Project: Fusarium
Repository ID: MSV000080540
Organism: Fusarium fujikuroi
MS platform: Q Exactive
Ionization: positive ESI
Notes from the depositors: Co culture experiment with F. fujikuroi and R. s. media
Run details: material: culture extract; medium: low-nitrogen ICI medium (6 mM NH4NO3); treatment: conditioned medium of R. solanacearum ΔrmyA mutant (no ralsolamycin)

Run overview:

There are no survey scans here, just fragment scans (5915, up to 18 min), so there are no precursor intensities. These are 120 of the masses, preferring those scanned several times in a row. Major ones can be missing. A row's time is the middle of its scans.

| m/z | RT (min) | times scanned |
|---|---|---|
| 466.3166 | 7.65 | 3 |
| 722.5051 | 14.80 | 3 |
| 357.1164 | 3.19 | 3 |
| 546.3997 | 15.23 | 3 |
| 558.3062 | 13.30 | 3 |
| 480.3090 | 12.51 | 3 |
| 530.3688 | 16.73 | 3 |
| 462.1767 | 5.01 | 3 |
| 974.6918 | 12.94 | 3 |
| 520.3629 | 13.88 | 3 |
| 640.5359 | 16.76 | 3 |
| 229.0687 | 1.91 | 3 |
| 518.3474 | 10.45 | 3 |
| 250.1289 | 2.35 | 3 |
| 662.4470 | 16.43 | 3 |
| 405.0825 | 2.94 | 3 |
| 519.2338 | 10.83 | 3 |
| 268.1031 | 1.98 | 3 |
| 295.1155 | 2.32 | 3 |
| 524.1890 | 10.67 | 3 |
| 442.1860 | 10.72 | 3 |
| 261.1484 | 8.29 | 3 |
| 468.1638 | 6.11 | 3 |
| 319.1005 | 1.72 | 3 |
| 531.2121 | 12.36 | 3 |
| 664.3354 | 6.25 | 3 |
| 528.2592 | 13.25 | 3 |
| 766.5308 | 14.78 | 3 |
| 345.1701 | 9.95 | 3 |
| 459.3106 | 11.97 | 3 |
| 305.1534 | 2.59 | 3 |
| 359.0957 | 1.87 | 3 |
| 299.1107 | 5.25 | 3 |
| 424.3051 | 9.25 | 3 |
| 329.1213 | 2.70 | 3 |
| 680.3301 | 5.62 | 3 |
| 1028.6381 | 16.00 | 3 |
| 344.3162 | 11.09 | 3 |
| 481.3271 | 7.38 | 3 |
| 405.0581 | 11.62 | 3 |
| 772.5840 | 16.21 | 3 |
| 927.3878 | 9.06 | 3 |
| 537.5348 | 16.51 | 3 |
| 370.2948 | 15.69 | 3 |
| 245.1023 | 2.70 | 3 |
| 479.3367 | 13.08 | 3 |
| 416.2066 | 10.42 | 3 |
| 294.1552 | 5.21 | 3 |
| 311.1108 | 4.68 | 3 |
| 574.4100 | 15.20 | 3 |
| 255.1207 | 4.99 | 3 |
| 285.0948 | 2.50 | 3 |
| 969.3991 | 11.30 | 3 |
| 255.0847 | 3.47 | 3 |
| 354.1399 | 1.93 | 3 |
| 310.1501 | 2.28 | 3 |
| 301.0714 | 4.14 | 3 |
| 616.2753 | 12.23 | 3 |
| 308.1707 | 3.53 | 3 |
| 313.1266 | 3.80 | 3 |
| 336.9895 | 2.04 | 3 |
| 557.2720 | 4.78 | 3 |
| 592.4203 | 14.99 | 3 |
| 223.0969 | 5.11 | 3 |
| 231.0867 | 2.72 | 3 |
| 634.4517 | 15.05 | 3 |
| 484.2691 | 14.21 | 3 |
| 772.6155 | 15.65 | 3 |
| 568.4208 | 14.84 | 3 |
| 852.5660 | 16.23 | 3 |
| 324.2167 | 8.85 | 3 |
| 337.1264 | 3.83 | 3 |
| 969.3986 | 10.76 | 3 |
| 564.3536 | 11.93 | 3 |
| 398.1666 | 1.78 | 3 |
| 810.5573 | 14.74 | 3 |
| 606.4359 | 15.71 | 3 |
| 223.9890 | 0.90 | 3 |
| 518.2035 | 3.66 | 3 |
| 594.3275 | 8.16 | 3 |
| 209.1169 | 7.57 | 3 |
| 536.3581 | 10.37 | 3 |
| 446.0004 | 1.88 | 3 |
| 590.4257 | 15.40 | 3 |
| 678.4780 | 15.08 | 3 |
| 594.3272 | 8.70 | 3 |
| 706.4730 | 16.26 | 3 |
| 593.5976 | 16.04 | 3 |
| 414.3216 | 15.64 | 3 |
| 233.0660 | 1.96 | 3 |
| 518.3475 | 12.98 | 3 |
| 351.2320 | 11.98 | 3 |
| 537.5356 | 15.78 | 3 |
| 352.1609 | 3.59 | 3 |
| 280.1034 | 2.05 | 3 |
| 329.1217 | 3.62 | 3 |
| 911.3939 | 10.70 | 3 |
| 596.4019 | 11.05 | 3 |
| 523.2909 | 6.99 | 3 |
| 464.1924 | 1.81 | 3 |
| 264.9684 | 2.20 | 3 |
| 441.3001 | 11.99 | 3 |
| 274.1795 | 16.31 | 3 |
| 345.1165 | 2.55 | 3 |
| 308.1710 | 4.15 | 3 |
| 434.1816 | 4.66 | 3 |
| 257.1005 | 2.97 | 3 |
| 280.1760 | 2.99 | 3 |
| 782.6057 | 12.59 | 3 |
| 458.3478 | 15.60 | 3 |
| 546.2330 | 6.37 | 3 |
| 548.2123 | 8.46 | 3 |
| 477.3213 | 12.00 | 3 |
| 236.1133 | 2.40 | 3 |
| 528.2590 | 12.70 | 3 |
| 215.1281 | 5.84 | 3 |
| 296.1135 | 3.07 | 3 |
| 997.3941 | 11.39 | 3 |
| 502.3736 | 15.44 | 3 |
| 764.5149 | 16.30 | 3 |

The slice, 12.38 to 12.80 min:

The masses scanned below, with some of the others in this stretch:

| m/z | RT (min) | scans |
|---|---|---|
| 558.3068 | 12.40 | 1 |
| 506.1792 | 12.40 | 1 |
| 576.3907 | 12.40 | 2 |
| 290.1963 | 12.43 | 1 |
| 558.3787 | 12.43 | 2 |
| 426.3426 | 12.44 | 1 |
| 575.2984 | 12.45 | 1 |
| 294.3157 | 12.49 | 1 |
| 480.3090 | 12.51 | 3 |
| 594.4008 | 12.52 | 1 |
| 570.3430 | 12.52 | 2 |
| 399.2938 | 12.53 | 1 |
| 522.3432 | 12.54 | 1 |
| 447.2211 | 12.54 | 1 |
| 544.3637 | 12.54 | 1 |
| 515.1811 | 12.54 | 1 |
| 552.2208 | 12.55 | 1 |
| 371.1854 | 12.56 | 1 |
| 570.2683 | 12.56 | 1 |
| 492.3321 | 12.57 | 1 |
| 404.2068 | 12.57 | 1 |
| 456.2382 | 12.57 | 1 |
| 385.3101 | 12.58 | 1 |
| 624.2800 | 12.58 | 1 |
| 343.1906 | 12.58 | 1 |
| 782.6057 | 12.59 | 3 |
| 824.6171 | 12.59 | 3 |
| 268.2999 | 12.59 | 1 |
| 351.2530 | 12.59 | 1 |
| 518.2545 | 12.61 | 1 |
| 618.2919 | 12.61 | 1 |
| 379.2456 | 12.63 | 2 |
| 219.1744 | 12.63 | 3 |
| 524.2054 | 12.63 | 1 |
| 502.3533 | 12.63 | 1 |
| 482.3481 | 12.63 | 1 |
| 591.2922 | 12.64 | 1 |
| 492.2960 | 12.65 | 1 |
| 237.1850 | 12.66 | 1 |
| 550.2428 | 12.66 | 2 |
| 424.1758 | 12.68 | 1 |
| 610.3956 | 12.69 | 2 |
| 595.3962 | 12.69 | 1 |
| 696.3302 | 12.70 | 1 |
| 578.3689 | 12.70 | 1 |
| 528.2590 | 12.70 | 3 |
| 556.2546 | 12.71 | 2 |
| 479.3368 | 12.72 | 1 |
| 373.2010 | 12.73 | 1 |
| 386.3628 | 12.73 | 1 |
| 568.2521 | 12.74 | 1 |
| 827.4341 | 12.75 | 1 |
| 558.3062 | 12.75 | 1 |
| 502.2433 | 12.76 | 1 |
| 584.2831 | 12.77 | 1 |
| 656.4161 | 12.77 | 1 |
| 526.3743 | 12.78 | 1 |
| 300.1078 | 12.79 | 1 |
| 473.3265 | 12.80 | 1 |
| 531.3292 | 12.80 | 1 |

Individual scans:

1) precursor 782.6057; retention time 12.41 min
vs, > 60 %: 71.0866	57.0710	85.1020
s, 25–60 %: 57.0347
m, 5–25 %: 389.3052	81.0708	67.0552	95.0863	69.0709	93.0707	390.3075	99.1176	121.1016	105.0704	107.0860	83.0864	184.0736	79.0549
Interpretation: Best ion formula, uncertain: C45H85NO7P+. Class: Glycerophospholipids.
Fragment ions:
- 57.0347: C3H5O+
- 57.0710: C4H9+
- 67.0552: C5H7+
- 69.0709: C5H9+
- 71.0866: C5H11+
- 79.0549: C6H7+
- 81.0708: C6H9+
- 83.0864: C6H11+
- 85.1020: C6H13+
- 93.0707: C7H9+
- 95.0863: C7H11+
- 99.1176: C7H15+
- 105.0704: C8H9+
- 107.0860: C8H11+
- 121.1016: C9H13+
- 184.0736: C5H15NO4P+
- 389.3052: C25H41O3+

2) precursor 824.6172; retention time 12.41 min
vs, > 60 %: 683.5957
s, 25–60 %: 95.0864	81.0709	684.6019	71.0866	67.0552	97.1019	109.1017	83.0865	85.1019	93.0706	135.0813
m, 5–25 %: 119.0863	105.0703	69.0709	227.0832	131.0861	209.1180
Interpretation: Ion formula C47H87NO8P+; adduct and structure open. Class: Glycerophospholipids.
Fragment ions:
- 67.0552: C5H7+
- 69.0709: C5H9+
- 71.0866: C5H11+
- 81.0709: C6H9+
- 83.0865: C6H11+
- 85.1019: C6H13+
- 93.0706: C7H9+
- 95.0864: C7H11+
- 97.1019: C7H13+
- 105.0703: C8H9+
- 109.1017: C8H13+
- 119.0863: C9H11+
- 131.0861: C10H11+
- 135.0813: C9H11O+
- 209.1180: C12H17O3+
- 227.0832: C11H16O3P+

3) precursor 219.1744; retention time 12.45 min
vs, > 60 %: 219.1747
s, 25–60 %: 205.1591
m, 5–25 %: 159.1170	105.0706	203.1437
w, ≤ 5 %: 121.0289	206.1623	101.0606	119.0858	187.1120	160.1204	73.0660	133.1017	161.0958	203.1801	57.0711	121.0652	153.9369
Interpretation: Ion formula C15H23O+; adduct and structure open.
Candidates for C15H24O2 [M+H-H2O]+, with the chance of each:
- 2,6-di-tert-butyl-4-methoxyphenol, COc1cc(C(C)(C)C)c(O)c(C(C)(C)C)c1 0.12
- 3,5-Di-tert-butyl-4-hydroxybenzyl alcohol, CC(C)(C)c1cc(CO)cc(C(C)(C)C)c1O 0.10
- none of these 0.78
Fragment ions:
- 73.0660: C4H9O+
- 105.0706: C8H9+
- 119.0858: C9H11+
- 133.1017: C10H13+ (loss of C5H10O)
- 159.1170: C12H15+ (loss of C3H8O)
- 161.0958: C11H13O+ (loss of C4H10)
- 203.1437: C14H19O+ (loss of CH4)
- 205.1591: C14H21O+ (loss of CH2)
- 219.1747: C15H23O+ (precursor)

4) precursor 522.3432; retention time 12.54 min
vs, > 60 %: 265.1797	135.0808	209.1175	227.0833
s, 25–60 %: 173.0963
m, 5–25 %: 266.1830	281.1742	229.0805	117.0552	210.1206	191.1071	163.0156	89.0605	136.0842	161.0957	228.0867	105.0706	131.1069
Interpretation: Fragments with one fitting formula: 135.0808 C9H11O+, 131.1069 C7H15O2+, 117.0552 C5H9O3+, 105.0706 C8H9+, 89.0605 C4H9O2+.

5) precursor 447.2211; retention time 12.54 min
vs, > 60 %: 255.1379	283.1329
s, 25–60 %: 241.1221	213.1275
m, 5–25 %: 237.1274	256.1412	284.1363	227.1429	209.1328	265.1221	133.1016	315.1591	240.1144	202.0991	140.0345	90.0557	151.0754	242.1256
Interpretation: Fragments with one fitting formula: 140.0345 C6H6NO3+, 133.1016 C10H13+, 90.0557 C3H8NO2+.

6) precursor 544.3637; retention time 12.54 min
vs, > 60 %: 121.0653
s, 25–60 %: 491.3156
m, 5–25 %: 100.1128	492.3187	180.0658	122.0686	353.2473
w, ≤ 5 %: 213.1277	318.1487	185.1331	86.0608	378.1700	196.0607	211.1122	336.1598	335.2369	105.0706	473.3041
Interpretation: Formula candidates: C32H50NO6+ 0.61. Assuming C32H50NO6+: fragments: 491.3156 C32H43O4+, 353.2473 C24H33O2+, 213.1277 C15H17O+, 185.1331 C14H17+, 180.0658 C9H10NO3+, 121.0653 C8H9O+, 100.1128 C6H14N+.

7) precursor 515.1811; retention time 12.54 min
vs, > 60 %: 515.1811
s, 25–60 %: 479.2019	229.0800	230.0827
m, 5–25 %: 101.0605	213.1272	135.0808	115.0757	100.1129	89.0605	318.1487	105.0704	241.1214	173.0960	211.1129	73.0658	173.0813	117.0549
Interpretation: Fragments with one fitting formula: 135.0808 C9H11O+, 117.0549 C5H9O3+, 115.0757 C6H11O2+, 105.0704 C8H9+, 101.0605 C5H9O2+, 100.1129 C6H14N+, 89.0605 C4H9O2+, 73.0658 C4H9O+. Possible markers: 89.0605 (polyethylene glycol unit).

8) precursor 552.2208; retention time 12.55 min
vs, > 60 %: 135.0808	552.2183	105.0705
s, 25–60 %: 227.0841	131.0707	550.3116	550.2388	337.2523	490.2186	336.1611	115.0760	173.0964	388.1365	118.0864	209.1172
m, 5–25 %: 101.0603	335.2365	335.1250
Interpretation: Fragments with one fitting formula: 135.0808 C9H11O+, 131.0707 C6H11O3+, 118.0864 C5H12NO2+, 115.0760 C6H11O2+, 105.0705 C8H9+, 101.0603 C5H9O2+.

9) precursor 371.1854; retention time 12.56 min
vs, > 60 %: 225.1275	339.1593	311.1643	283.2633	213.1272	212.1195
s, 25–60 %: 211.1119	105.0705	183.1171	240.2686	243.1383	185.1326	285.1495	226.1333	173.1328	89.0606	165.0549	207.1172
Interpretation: Likely formula C22H26O5 ([M+H]+, ion C22H27O5+).
Fragment ions:
- 105.0705: C8H9+
- 165.0549: C9H9O3+
- 173.1328: C13H17+
- 183.1171: C14H15+
- 185.1326: C14H17+
- 207.1172: C16H15+
- 211.1119: C15H15O+
- 212.1195: C15H16O+•
- 213.1272: C15H17O+
- 225.1275: C16H17O+
- 243.1383: C16H19O2+
- 285.1495: C18H21O3+ (loss of C4H6O2)
- 311.1643: C20H23O3+ (loss of C2H4O2)
- 339.1593: C21H23O4+ (loss of CH4O)

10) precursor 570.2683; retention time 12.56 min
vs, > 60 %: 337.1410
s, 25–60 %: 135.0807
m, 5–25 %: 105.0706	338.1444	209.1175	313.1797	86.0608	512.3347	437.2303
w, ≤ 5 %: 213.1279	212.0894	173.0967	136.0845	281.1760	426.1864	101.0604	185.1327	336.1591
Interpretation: Fragments with one fitting formula: 135.0807 C9H11O+, 105.0706 C8H9+, 86.0608 C4H8NO+.

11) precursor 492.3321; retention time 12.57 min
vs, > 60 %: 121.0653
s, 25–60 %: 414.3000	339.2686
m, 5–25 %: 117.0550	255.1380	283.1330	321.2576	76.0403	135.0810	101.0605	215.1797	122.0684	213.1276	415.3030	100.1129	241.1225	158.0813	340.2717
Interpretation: Best ion formula, uncertain: C28H46NO6+.
Fragment ions:
- 76.0403: C2H6NO2+
- 100.1129: C6H14N+
- 101.0605: C5H9O2+
- 117.0550: C5H9O3+
- 121.0653: C8H9O+
- 135.0810: C9H11O+
- 158.0813: C7H12NO3+
- 213.1276: C15H17O+
- 215.1797: C16H23+
- 241.1225: C16H17O2+
- 255.1380: C17H19O2+
- 339.2686: C24H35O+

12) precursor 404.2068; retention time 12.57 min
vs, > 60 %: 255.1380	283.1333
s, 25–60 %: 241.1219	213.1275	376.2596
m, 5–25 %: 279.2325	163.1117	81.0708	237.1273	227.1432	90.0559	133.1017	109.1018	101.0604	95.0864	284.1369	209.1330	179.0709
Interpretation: Likely formula C22H29NO6 ([M+H]+, ion C22H30NO6+).
Fragment ions:
- 81.0708: C6H9+
- 90.0559: C3H8NO2+
- 95.0864: C7H11+
- 101.0604: C5H9O2+
- 109.1018: C8H13+
- 133.1017: C10H13+
- 163.1117: C11H15O+
- 179.0709: C10H11O3+
- 209.1330: C16H17+
- 213.1275: C15H17O+
- 227.1432: C16H19O+
- 237.1273: C17H17O+
- 255.1380: C17H19O2+
- 283.1333: C18H19O3+

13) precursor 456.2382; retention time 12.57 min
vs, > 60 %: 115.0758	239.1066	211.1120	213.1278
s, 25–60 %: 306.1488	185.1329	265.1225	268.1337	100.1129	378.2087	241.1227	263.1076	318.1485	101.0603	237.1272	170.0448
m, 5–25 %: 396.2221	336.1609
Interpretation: Best ion formula, uncertain: C26H34NO6+.
Candidates for C26H33NO6 [M+H]+, with the chance of each:
- Erythroskyrin, CC1CC2OC(C=CC=CC=CC=CC=CC(O)=C3C(=O)C(C(C)C)N(C)C3=O)C(O)C2O1 0.18
- CCC12C=C(C)C3C(C)C(C4CCC(O)C(C)O4)C4=CC(=O)C=C(O1)C43NC(=O)C(C)=C2O 0.04
- none of these 0.78
Fragment ions:
- 100.1129: C6H14N+
- 101.0603: C5H9O2+
- 115.0758: C6H11O2+
- 170.0448: C7H8NO4+
- 185.1329: C14H17+
- 211.1120: C15H15O+
- 213.1278: C15H17O+
- 239.1066: C16H15O2+
- 241.1227: C16H17O2+
- 263.1076: C18H15O2+
- 265.1225: C18H17O2+
- 268.1337: C17H18NO2+
- 306.1488: C20H20NO2+
- 318.1485: C18H22O5+•
- 336.1609: C21H22NO3+
- 378.2087: C24H28NO3+ (loss of C2H6O3)

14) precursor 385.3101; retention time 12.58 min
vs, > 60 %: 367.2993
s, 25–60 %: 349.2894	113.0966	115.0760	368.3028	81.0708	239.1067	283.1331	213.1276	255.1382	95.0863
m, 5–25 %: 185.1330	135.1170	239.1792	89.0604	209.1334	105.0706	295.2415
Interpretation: Ion formula C26H41O2+; adduct and structure open.
Fragment ions:
- 81.0708: C6H9+
- 95.0863: C7H11+
- 105.0706: C8H9+
- 113.0966: C7H13O+
- 115.0760: C6H11O2+
- 135.1170: C10H15+
- 185.1330: C14H17+
- 209.1334: C16H17+
- 213.1276: C15H17O+
- 349.2894: C26H37+ (loss of 2 H2O)
- 367.2993: C26H39O+ (loss of H2O)

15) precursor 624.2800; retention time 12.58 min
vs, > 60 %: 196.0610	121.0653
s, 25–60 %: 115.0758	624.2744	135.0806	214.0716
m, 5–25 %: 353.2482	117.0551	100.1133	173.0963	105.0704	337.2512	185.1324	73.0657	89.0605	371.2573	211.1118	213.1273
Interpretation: Fragments with one fitting formula: 121.0653 C8H9O+, 117.0551 C5H9O3+, 115.0758 C6H11O2+, 105.0704 C8H9+, 89.0605 C4H9O2+, 73.0657 C4H9O+. Possible markers: 89.0605 (polyethylene glycol unit). Formula candidates: C34H42NO10+ 0.38.

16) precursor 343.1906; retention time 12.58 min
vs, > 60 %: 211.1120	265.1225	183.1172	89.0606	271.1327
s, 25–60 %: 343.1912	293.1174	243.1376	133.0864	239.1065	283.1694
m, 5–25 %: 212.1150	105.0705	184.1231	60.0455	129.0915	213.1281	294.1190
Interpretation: Ion formula C21H27O4+; adduct and structure open.
Fragment ions:
- 105.0705: C8H9+
- 129.0915: C7H13O2+
- 183.1172: C14H15+
- 211.1120: C15H15O+
- 213.1281: C15H17O+
- 265.1225: C18H17O2+
- 271.1327: C17H19O3+ (loss of C4H8O)
- 283.1694: C19H23O2+ (loss of C2H4O2)
- 343.1912: C21H27O4+ (precursor)

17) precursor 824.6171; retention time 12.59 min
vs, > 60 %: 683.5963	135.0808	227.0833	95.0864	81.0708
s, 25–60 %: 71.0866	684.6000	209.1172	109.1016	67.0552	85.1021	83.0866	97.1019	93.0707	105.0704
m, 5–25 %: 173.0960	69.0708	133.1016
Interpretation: PE 42:4, C47H86NO8P, [M+H]+; phosphatidylethanolamine by its class-specific fragments.
Fragment ions:
- 67.0552: C5H7+
- 69.0708: C5H9+
- 71.0866: C5H11+
- 81.0708: C6H9+
- 83.0866: C6H11+
- 85.1021: C6H13+
- 93.0707: C7H9+
- 95.0864: C7H11+
- 97.1019: C7H13+
- 105.0704: C8H9+
- 109.1016: C8H13+
- 133.1016: C10H13+
- 135.0808: C9H11O+
- 173.0960: C12H13O+
- 209.1172: C12H17O3+
- 227.0833: C11H16O3P+

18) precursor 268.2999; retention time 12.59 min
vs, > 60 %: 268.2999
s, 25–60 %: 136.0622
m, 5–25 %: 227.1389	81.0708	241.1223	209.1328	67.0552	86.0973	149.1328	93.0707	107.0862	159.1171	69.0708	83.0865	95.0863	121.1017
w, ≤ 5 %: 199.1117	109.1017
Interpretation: Likely formula C18H37N ([M+H]+, ion C18H38N+).

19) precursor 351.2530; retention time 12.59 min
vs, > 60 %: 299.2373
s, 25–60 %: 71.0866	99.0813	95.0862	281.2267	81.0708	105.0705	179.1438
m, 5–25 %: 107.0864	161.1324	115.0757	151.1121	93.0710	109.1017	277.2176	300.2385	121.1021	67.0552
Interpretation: Likely formula C21H34O4 ([M+H]+, ion C21H35O4+).
Fragment ions:
- 67.0552: C5H7+
- 71.0866: C5H11+
- 81.0708: C6H9+
- 93.0710: C7H9+
- 95.0862: C7H11+
- 99.0813: C6H11O+
- 105.0705: C8H9+
- 107.0864: C8H11+
- 109.1017: C8H13+
- 115.0757: C6H11O2+
- 121.1021: C9H13+
- 151.1121: C10H15O+
- 161.1324: C12H17+
- 179.1438: C12H19O+
- 277.2176: C18H29O2+ (loss of C3H6O2)

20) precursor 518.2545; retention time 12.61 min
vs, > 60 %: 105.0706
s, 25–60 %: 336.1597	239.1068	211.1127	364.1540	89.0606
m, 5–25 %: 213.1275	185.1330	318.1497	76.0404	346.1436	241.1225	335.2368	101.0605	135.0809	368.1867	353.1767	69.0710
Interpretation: Fragments with one fitting formula: 135.0809 C9H11O+, 105.0706 C8H9+, 101.0605 C5H9O2+, 89.0606 C4H9O2+. Possible markers: 89.0606 (polyethylene glycol unit). Formula candidates: C31H36NO6+ 0.26.

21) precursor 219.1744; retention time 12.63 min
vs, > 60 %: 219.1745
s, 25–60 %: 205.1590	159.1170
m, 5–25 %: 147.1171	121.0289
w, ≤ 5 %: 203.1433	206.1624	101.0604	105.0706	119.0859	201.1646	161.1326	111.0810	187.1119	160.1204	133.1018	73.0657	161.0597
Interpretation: Ion formula C15H23O+; adduct and structure open.
Fragment ions:
- 73.0657: C4H9O+
- 105.0706: C8H9+
- 111.0810: C7H11O+
- 119.0859: C9H11+
- 133.1018: C10H13+ (loss of C5H10O)
- 147.1171: C11H15+ (loss of C4H8O)
- 159.1170: C12H15+ (loss of C3H8O)
- 161.1326: C12H17+ (loss of C3H6O)
- 201.1646: C15H21+ (loss of H2O)
- 203.1433: C14H19O+ (loss of CH4)
- 205.1590: C14H21O+ (loss of CH2)
- 219.1745: C15H23O+ (precursor)

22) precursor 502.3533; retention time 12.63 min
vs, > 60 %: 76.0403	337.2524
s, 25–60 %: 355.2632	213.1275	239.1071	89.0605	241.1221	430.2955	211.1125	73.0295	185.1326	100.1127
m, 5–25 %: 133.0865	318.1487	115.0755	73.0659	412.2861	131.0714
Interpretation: Best ion formula, uncertain: C30H48NO5+.
Fragment ions:
- 73.0295: C3H5O2+
- 73.0659: C4H9O+
- 76.0403: C2H6NO2+
- 100.1127: C6H14N+
- 115.0755: C6H11O2+
- 131.0714: C6H11O3+
- 185.1326: C14H17+
- 211.1125: C15H15O+
- 213.1275: C15H17O+
- 239.1071: C16H15O2+
- 318.1487: C18H22O5+•
- 337.2524: C24H33O+
- 355.2632: C24H35O2+
- 412.2861: C26H38NO3+ (loss of C4H10O2)
- 430.2955: C26H40NO4+ (loss of C4H8O)

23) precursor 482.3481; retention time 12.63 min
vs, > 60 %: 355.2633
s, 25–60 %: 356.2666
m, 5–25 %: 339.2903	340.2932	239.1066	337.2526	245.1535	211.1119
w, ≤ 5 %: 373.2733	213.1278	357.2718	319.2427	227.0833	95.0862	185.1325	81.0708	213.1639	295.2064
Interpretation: Likely formula C27H44O6 ([M+NH4]+, ion C27H48NO6+). Class: Steroids and steroid derivatives.
Candidates for C27H44O6 [M+NH4]+, with the chance of each:
- CCC(=O)OC1CCC2(C)C(C1)CC(O)C1C2CC(O)C2(C)C(C(C)CCC(=O)O)CCC12 (in silico) 0.15
- CC(CCC(=O)O)C1CCC2C3C(O)CC4CC(OCC5CO5)CCC4(C)C3CC(O)C12C 0.04
- none of these 0.81
Fragment ions:
- 211.1119: C15H15O+
- 239.1066: C16H15O2+
- 245.1535: C16H21O2+
- 337.2526: C24H33O+
- 339.2903: C21H39O3+
- 355.2633: C24H35O2+

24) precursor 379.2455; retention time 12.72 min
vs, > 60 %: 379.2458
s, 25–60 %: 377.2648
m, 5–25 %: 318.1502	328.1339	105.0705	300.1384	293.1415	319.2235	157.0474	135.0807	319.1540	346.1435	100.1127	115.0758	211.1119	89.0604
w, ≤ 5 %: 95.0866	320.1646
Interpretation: Ion formula C20H36NaO5+; adduct and structure open. Another ion of the same compound would help confirm this.

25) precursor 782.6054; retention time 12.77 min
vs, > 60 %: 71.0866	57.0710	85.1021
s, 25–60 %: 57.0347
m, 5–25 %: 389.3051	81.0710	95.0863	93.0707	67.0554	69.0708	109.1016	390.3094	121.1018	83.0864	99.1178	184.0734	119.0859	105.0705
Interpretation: Best ion formula, uncertain: C45H85NO7P+. Class: Glycerophospholipids.
Fragment ions:
- 57.0347: C3H5O+
- 57.0710: C4H9+
- 67.0554: C5H7+
- 69.0708: C5H9+
- 71.0866: C5H11+
- 81.0710: C6H9+
- 83.0864: C6H11+
- 85.1021: C6H13+
- 93.0707: C7H9+
- 95.0863: C7H11+
- 99.1178: C7H15+
- 105.0705: C8H9+
- 109.1016: C8H13+
- 119.0859: C9H11+
- 121.1018: C9H13+
- 184.0734: C5H15NO4P+
- 389.3051: C25H41O3+

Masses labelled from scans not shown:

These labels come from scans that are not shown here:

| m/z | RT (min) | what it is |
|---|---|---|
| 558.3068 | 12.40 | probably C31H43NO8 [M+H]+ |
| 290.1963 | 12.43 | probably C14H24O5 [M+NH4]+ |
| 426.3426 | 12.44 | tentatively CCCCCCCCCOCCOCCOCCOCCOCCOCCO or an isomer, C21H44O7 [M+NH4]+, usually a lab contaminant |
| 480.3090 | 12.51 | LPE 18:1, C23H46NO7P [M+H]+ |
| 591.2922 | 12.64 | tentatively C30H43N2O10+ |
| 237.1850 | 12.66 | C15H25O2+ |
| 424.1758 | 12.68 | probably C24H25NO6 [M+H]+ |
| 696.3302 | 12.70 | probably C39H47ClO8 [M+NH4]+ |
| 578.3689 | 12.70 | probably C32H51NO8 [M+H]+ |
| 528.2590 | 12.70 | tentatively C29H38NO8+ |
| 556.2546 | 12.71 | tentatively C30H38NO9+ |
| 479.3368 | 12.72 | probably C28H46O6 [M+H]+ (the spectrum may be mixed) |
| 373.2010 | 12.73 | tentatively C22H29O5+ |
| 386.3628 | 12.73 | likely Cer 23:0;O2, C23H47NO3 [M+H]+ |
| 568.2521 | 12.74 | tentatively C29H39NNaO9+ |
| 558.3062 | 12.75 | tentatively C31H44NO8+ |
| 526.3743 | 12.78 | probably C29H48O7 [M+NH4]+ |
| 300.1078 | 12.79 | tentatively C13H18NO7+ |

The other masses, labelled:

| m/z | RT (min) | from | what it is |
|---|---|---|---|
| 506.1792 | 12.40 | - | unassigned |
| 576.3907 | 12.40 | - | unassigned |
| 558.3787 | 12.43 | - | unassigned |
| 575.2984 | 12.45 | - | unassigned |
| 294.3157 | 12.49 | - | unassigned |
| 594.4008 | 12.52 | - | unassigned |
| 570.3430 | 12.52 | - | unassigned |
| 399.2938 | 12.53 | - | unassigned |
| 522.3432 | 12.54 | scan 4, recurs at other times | unassigned (perhaps background, or a peak's tail) |
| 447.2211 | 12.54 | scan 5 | unassigned |
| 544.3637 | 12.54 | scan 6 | unassigned |
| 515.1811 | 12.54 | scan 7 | unassigned |
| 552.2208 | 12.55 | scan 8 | unassigned |
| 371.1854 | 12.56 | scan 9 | probably C22H26O5 [M+H]+ |
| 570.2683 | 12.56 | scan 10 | unassigned |
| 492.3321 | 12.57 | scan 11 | tentatively C28H46NO6+ |
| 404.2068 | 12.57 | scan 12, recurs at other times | probably C22H29NO6 [M+H]+ (perhaps background, or a peak's tail) |
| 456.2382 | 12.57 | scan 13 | tentatively C26H34NO6+ |
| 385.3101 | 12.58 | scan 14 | C26H41O2+ |
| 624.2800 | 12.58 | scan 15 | unassigned |
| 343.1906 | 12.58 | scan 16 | C21H27O4+ |
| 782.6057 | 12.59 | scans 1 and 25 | tentatively C45H85NO7P+ |
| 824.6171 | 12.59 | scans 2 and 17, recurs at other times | PE 42:4, C47H86NO8P [M+H]+ (perhaps background, or a peak's tail) |
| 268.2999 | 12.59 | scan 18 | probably C18H37N [M+H]+ |
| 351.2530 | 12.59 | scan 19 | probably C21H34O4 [M+H]+ |
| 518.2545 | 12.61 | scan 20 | unassigned |
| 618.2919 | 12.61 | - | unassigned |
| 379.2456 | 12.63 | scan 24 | probably C20H36NaO5+ |
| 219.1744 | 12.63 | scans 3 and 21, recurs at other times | C15H23O+ (perhaps background, or a peak's tail) |
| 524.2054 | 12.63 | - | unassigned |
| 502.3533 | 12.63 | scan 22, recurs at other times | tentatively C30H48NO5+ (perhaps background, or a peak's tail) |
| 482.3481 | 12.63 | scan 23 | probably C27H44O6 [M+NH4]+ |
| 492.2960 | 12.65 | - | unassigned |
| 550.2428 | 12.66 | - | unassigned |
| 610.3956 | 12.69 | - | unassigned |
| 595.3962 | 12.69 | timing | probably [M+NH4]+ of the molecule that gives 578.3689 (C32H51NO8) |
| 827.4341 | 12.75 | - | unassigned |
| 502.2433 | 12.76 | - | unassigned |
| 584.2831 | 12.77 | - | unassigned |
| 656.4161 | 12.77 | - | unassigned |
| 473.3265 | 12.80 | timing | probably [M+H-2H2O]+ of the molecule that gives 526.3743 (C29H48O7) |
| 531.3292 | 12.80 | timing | probably [M+Na]+ of the molecule that gives 526.3743 (C29H48O7) |

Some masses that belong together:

- At 12.70 min, 2 masses probably come from one molecule, C32H51NO8: 578.3689 [M+H]+ and 595.3962 [M+NH4]+.
- At 12.78 min, 3 masses probably come from one molecule, C29H48O7: 526.3743 [M+NH4]+, 531.3292 [M+Na]+ and 473.3265 [M+H-2H2O]+.